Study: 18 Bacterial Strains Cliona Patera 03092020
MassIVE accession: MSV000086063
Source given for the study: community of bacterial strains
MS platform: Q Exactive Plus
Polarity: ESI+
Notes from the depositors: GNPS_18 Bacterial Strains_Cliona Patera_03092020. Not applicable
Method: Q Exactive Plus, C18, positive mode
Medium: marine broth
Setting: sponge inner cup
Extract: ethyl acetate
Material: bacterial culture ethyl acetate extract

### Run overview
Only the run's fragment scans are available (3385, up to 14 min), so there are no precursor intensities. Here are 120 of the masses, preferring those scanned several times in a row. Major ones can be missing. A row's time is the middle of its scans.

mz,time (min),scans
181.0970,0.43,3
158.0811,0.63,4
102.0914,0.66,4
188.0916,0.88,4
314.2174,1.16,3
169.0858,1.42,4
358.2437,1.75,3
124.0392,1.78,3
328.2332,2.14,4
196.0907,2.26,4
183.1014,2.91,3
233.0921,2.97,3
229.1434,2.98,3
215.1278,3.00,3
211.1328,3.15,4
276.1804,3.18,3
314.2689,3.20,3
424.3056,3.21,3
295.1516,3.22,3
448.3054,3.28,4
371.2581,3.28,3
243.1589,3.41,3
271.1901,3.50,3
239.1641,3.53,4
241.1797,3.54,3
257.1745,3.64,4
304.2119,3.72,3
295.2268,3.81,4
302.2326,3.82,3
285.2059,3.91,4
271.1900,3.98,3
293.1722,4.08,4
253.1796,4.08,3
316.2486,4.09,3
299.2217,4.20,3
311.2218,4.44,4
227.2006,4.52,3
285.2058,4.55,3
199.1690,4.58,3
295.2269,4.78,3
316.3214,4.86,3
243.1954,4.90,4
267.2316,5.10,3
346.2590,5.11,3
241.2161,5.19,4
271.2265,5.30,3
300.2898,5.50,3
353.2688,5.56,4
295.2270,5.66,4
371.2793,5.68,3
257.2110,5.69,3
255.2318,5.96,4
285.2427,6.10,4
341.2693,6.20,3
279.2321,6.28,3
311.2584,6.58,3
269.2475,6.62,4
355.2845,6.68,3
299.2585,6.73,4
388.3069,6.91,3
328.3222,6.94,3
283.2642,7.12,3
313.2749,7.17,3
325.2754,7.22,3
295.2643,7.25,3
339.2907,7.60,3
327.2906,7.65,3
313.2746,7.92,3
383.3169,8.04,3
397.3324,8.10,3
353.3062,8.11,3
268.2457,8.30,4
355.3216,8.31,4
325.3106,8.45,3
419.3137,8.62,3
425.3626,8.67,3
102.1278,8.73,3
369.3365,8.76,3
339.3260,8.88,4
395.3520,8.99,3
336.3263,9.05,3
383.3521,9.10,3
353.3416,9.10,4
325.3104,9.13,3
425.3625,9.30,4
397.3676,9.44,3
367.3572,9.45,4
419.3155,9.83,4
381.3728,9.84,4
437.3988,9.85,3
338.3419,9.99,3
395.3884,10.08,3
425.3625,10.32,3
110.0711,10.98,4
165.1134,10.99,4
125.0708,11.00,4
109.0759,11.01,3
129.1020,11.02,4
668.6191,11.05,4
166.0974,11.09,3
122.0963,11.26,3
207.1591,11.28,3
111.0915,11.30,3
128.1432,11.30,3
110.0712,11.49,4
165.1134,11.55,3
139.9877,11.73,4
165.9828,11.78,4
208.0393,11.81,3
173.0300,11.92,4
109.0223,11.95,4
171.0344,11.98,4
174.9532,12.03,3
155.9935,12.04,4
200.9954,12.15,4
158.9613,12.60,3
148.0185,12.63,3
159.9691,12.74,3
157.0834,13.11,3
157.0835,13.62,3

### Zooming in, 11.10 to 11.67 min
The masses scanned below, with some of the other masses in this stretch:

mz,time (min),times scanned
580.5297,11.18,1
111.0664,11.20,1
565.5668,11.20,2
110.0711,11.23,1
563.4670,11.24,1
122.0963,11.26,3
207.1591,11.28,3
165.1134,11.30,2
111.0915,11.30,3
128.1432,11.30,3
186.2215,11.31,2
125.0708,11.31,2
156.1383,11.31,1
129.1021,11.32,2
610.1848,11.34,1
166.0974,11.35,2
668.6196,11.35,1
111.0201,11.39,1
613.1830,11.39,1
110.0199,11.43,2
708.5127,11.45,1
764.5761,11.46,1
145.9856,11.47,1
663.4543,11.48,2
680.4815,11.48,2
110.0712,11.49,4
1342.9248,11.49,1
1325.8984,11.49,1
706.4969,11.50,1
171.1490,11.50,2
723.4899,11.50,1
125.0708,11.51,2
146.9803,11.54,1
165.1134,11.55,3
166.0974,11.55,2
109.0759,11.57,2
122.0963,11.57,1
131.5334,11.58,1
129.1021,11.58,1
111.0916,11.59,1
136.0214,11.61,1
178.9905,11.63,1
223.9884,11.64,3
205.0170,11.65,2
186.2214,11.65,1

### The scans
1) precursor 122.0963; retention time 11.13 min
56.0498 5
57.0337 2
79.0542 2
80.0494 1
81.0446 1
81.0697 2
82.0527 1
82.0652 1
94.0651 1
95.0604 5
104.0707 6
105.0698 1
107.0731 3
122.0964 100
C8H12N+; most likely C8H11N as [M+H]+. No structure assigned. Estimated probability 0.94.
Ranked candidates for C8H11N [M+H]+: 0.19 2,4,6-Trimethylpyridine, Cc1cc(C)nc(C)c1; 0.04 5-Ethyl-2-methylpyridine, CCc1ccc(C)nc1; 0.77 none of these
Peak assignments: 56.0498 C3H6N+ (C5H6 lost); 79.0542 C6H7+ (C2H5N lost); 80.0494 C5H6N+ (C3H6 lost); 81.0697 C6H9+ (C2H3N lost); 82.0652 C5H8N+ (C3H4 lost); 94.0651 C6H8N+ (C2H4 lost); 105.0698 C8H9+ (NH3 lost); 107.0731 C7H9N+•; 122.0964 C8H12N+ (precursor)

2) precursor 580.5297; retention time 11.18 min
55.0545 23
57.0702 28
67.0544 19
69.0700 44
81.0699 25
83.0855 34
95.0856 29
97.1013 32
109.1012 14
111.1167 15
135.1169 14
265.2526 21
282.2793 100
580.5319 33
The ion is best explained as C36H70NO4+.
Peak assignments: 55.0545 C4H7+; 57.0702 C4H9+; 67.0544 C5H7+; 69.0700 C5H9+; 81.0699 C6H9+; 83.0855 C6H11+; 95.0856 C7H11+; 97.1013 C7H13+; 109.1012 C8H13+; 111.1167 C8H15+; 135.1169 C10H15+; 265.2526 C18H33O+; 282.2793 C18H36NO+; 580.5319 C36H70NO4+ (precursor)

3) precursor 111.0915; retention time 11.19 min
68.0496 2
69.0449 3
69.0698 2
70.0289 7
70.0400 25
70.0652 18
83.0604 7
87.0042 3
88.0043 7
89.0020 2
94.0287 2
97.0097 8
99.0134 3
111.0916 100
Ion formula probably C6H11N2+.

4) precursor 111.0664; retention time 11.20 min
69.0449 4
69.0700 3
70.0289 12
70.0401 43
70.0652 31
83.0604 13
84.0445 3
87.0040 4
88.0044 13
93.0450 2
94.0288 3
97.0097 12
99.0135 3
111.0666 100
Ion formula probably C4H7N4+. This spectrum alone may not be enough to confirm it.

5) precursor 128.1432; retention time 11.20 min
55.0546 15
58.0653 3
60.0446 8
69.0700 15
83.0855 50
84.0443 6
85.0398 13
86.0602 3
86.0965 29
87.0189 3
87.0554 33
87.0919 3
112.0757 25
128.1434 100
C8H18N+; most likely C8H17N as [M+H]+. No structure assigned. Estimated probability 0.88.
Peak assignments: 55.0546 C4H7+ (C4H11N lost); 58.0653 C3H8N+ (C5H10 lost); 69.0700 C5H9+ (C3H9N lost); 83.0855 C6H11+ (C2H7N lost); 86.0965 C5H12N+ (C3H6 lost); 128.1434 C8H18N+ (precursor)

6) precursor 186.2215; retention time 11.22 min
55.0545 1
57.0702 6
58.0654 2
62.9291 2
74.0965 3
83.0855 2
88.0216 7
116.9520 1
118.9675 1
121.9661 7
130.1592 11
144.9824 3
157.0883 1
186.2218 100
Composition C12H28N+; not identified further. Estimated probability 0.94. Class: Organonitrogen compounds.
Peak assignments: 55.0545 C4H7+; 57.0702 C4H9+ (C8H19N lost); 58.0654 C3H8N+ (C9H20 lost); 74.0965 C4H12N+ (C8H16 lost); 83.0855 C6H11+; 130.1592 C8H20N+ (C4H8 lost); 186.2218 C12H28N+ (precursor)

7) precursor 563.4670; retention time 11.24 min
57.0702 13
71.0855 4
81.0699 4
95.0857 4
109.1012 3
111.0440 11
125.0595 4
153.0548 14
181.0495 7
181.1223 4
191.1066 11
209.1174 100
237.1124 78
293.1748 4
Composition C35H63O5+; not identified further. Estimated probability 0.98.
Peak assignments: 57.0702 C4H9+; 95.0857 C7H11+; 111.0440 C6H7O2+; 125.0595 C7H9O2+; 153.0548 C8H9O3+; 181.0495 C9H9O4+; 181.1223 C11H17O2+; 191.1066 C12H15O2+; 209.1174 C12H17O3+; 237.1124 C13H17O4+

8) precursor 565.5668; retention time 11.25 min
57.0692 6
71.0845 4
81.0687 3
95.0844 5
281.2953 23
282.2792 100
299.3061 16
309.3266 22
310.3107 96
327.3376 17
[M+H]+ of C36H72N2O2; probably N-[2-(hexadecanoylamino)ethyl]octadecanamide, CCCCCCCCCCCCCCCCCC(=O)NCCNC(=O)CCCCCCCCCCCCCCC or a near isomer. Estimated probability 0.72.
Peak assignments: 57.0692 C4H9+; 281.2953 C18H37N2+; 282.2792 C18H36NO+; 299.3061 C18H39N2O+; 309.3266 C20H41N2+; 310.3107 C20H40NO+; 327.3376 C20H43N2O+

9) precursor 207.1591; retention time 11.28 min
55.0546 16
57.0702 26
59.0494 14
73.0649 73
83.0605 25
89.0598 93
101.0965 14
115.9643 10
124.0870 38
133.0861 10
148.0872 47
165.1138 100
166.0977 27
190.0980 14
Composition C10H23O4+; not identified further.

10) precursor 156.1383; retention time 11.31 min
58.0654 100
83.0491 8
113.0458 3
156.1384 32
Likely Triacetonamine, CC1(C)CC(=O)CC(C)(C)N1 (C9H17NO, [M+H]+). Estimated probability 0.85. Class: Piperidines.
Ranked candidates for C9H17NO [M+H]+: 0.85 Triacetonamine, CC1(C)CC(=O)CC(C)(C)N1; 0.15 none of these
Peak assignments: 58.0654 C3H8N+ (C6H10O lost); 83.0491 C5H7O+ (C4H11N lost); 156.1384 C9H18NO+ (precursor)

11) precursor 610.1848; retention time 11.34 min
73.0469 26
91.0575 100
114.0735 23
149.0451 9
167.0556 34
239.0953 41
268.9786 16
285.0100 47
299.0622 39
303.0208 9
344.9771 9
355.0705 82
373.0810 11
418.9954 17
Likely siloxane background ion. Estimated probability 0.95.

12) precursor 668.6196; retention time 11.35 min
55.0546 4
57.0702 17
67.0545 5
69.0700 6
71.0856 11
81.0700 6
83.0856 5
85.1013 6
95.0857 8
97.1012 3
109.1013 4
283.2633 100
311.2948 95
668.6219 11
Ion formula probably C41H82NO5+.
Peak assignments: 55.0546 C4H7+; 57.0702 C4H9+; 67.0545 C5H7+; 69.0700 C5H9+; 71.0856 C5H11+; 81.0700 C6H9+; 83.0856 C6H11+; 85.1013 C6H13+; 95.0857 C7H11+; 109.1013 C8H13+; 283.2633 C18H35O2+; 311.2948 C20H39O2+; 668.6219 C41H82NO5+ (precursor)

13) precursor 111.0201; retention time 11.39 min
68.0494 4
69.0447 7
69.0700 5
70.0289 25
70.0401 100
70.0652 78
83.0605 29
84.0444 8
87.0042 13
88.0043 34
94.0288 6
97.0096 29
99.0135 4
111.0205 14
Formula: undetermined. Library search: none.

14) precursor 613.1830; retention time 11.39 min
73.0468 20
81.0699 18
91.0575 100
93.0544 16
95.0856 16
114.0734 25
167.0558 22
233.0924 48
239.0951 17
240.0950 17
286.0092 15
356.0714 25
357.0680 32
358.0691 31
Small ions: 95.0856 C7H11+, 93.0544 C3H9O3+, 81.0699 C6H9+. Formula: undetermined. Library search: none.

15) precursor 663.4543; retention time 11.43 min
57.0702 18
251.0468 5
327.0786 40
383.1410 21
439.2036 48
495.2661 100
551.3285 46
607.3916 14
Losses from the precursor: C4H8 to 607.3916. Small ions: 57.0702 C4H9+. Formula candidates: C42H64O4P+ 0.49. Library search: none.

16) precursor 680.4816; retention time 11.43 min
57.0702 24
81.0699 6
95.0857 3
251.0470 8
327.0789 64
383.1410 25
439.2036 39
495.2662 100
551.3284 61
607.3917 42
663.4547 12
Ion formula probably C42H67NO4P+. Estimated probability 0.70. Class: Organic phosphoric acids and derivatives.
Peak assignments: 57.0702 C4H9+; 81.0699 C6H9+; 251.0470 C12H12O4P+; 383.1410 C22H24O4P+; 439.2036 C26H32O4P+; 495.2662 C30H40O4P+ (C12H27N lost); 551.3284 C34H48O4P+ (C8H19N lost); 607.3917 C38H56O4P+ (C4H11N lost); 663.4547 C42H64O4P+ (NH3 lost)

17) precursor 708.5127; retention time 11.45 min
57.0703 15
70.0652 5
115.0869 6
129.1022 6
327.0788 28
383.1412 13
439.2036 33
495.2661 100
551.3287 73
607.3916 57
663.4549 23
Losses from the precursor: C2H7N to 663.4549. Small ions: 115.0869 C5H11N2O+, 70.0652 C4H8N+, 57.0703 C4H9+. Formula: undetermined. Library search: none.

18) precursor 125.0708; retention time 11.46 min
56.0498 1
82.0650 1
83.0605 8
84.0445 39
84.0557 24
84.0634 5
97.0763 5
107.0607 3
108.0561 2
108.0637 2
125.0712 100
Composition C6H9N2O+; not identified further. Estimated probability 1.00. Class: Diazines.
Peak assignments: 83.0605 C4H7N2+ (C2H2O lost); 84.0445 C4H6NO+ (C2H3N lost); 97.0763 C5H9N2+ (CO lost); 107.0607 C6H7N2+ (H2O lost); 125.0712 C6H9N2O+ (precursor)

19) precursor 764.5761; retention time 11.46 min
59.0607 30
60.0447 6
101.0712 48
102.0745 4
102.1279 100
Small ions: 102.1279 C6H16N+, 101.0712 C4H9N2O+, 60.0447 C2H6NO+, 59.0607 C2H7N2+. Formula: undetermined. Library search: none.

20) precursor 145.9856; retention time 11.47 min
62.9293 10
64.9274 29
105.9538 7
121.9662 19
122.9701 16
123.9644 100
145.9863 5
Likely inorganic or metal-containing ion. Estimated probability 0.80.

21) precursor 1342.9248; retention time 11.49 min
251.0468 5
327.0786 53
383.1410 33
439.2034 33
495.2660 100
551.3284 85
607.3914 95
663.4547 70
Composition C84H130NO8P2+; not identified further. This ion alone may not settle the call. Some main peaks are unassigned, so the spectrum may be mixed.

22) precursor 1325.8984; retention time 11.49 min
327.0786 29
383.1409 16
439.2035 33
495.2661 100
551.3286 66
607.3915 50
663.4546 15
[2M+H]+ of C42H63O4P; best candidate, uncertain: Tris(2,4-di-tert-butylphenyl)phosphate, CC(C)(C)c1ccc(OP(=O)(Oc2ccc(C(C)(C)C)cc2C(C)(C)C)Oc2ccc(C(C)(C)C)cc2C(C)(C)C)c(C(C)(C)C)c1. Estimated probability 0.57. Class: Organic phosphoric acids and derivatives. This ion alone may not settle the call.
Peak assignments: 327.0786 C18H16O4P+; 383.1409 C22H24O4P+

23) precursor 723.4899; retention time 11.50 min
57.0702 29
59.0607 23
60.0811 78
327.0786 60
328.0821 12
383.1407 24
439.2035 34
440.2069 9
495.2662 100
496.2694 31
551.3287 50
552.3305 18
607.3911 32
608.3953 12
Small ions: 60.0811 C3H10N+, 59.0607 C2H7N2+, 57.0702 C4H9+. Formula: undetermined. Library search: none.

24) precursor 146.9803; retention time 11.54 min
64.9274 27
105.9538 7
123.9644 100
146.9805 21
Probably not a sample metabolite as such: magnesium adduct ion, MgC2H4N2O2Cl+. Estimated probability 0.69.

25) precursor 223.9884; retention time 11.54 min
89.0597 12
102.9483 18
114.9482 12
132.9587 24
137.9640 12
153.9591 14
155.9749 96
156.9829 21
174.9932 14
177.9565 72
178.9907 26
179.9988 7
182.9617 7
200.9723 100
Likely inorganic or metal-containing ion. Estimated probability 0.80.

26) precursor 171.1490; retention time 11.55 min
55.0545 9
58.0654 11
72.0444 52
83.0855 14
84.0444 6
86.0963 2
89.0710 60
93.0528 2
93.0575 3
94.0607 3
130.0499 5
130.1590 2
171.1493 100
C9H19N2O+; most likely C9H18N2O as [M+H]+. No structure assigned. Estimated probability 0.87.
Ranked candidates for C9H18N2O [M+H]+: 0.27 3-Cyclohexyl-1,1-dimethylurea, CN(C)C(=O)NC1CCCCC1; 0.73 none of these
Peak assignments: 55.0545 C4H7+ (C5H12N2O lost); 58.0654 C3H8N+ (C6H11NO lost); 72.0444 C3H6NO+ (C6H13N lost); 83.0855 C6H11+ (C3H8N2O lost); 84.0444 C4H6NO+ (C5H13N lost); 89.0710 C3H9N2O+ (C6H10 lost); 171.1493 C9H19N2O+ (precursor)

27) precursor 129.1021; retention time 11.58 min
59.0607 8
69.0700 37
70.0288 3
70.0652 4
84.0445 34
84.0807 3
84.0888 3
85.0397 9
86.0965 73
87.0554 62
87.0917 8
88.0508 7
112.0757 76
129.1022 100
C6H13N2O+; most likely C6H12N2O as [M+H]+. No structure assigned. Estimated probability 0.88.
Ranked candidates for C6H12N2O [M+H]+: 0.15 pent-1-enylurea, CCCC=CNC(N)=O; 0.09 piperidine-1-carboxamide, NC(=O)N1CCCCC1; 0.04 2-imino-4-methylpentanamide, CC(C)CC(=N)C(N)=O; 0.72 none of these
Peak assignments: 59.0607 C2H7N2+ (C4H6O lost); 69.0700 C5H9+ (CH4N2O lost); 70.0288 C3H4NO+ (C3H9N lost); 70.0652 C4H8N+ (C2H5NO lost); 84.0445 C4H6NO+ (C2H7N lost); 84.0807 C5H10N+ (CH3NO lost); 85.0397 C3H5N2O+ (C3H8 lost); 86.0965 C5H12N+ (HNCO lost); 87.0554 C3H7N2O+ (C3H6 lost); 87.0917 C4H11N2+ (C2H2O lost); 112.0757 C6H10NO+ (NH3 lost); 129.1022 C6H13N2O+ (precursor)

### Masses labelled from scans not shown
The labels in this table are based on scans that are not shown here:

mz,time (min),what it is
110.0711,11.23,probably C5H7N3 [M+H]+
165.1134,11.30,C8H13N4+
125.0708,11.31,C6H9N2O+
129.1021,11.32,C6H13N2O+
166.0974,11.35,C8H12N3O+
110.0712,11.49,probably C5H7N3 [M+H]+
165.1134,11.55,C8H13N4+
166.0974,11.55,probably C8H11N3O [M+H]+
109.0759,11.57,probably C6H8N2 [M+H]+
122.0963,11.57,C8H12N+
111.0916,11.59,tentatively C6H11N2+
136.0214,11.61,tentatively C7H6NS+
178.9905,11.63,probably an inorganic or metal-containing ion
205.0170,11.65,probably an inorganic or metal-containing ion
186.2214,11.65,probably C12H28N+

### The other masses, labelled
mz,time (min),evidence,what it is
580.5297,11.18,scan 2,C36H70NO4+
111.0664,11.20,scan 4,tentatively C4H7N4+
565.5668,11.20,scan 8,"likely N-[2-(hexadecanoylamino)ethyl]octadecanamide or an isomer, C36H72N2O2 [M+H]+, usually a lab contaminant"
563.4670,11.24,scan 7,C35H63O5+
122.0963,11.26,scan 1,probably C8H11N [M+H]+
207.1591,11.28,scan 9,probably C10H23O4+
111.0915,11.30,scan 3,tentatively C6H11N2+
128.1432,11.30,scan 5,probably C8H17N [M+H]+
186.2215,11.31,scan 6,C12H28N+
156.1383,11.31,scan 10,"likely Triacetonamine, C9H17NO [M+H]+, usually a lab contaminant"
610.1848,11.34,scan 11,probably a siloxane background ion
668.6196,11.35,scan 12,tentatively C41H82NO5+
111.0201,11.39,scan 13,unlabelled
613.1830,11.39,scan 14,unlabelled
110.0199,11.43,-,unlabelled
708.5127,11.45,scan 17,unlabelled
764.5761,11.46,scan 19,unlabelled
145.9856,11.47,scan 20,probably an inorganic or metal-containing ion
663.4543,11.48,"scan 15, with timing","probably [M+H]+ of the molecule that gives 1325.8984 (tentatively Tris(2,4-di-tert-butylphenyl)phosphate), usually a lab contaminant"
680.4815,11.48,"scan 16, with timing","probably [M+NH4]+ of the molecule that gives 1325.8984 (tentatively Tris(2,4-di-tert-butylphenyl)phosphate), usually a lab contaminant"
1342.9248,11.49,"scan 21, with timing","probably [2M+NH4]+ of the molecule that gives 1325.8984 (tentatively Tris(2,4-di-tert-butylphenyl)phosphate), usually a lab contaminant"
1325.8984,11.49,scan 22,"tentatively Tris(2,4-di-tert-butylphenyl)phosphate, C42H63O4P [2M+H]+, usually a lab contaminant"
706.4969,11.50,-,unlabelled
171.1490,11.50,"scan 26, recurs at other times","probably C9H18N2O [M+H]+ (perhaps background, or a peak's tail)"
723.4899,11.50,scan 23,unlabelled
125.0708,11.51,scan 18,C6H9N2O+
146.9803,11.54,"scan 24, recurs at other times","probably a magnesium adduct ion (perhaps background, or a peak's tail)"
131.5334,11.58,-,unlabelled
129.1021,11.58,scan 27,probably C6H12N2O [M+H]+
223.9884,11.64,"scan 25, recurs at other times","probably an inorganic or metal-containing ion (perhaps background, or a peak's tail)"

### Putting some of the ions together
- At 11.49 min, 4 masses probably come from one molecule, tentatively Tris(2,4-di-tert-butylphenyl)phosphate (C42H63O4P), usually a lab contaminant: 1325.8984 [2M+H]+, 663.4543 [M+H]+, 680.4815 [M+NH4]+ and 1342.9248 [2M+NH4]+.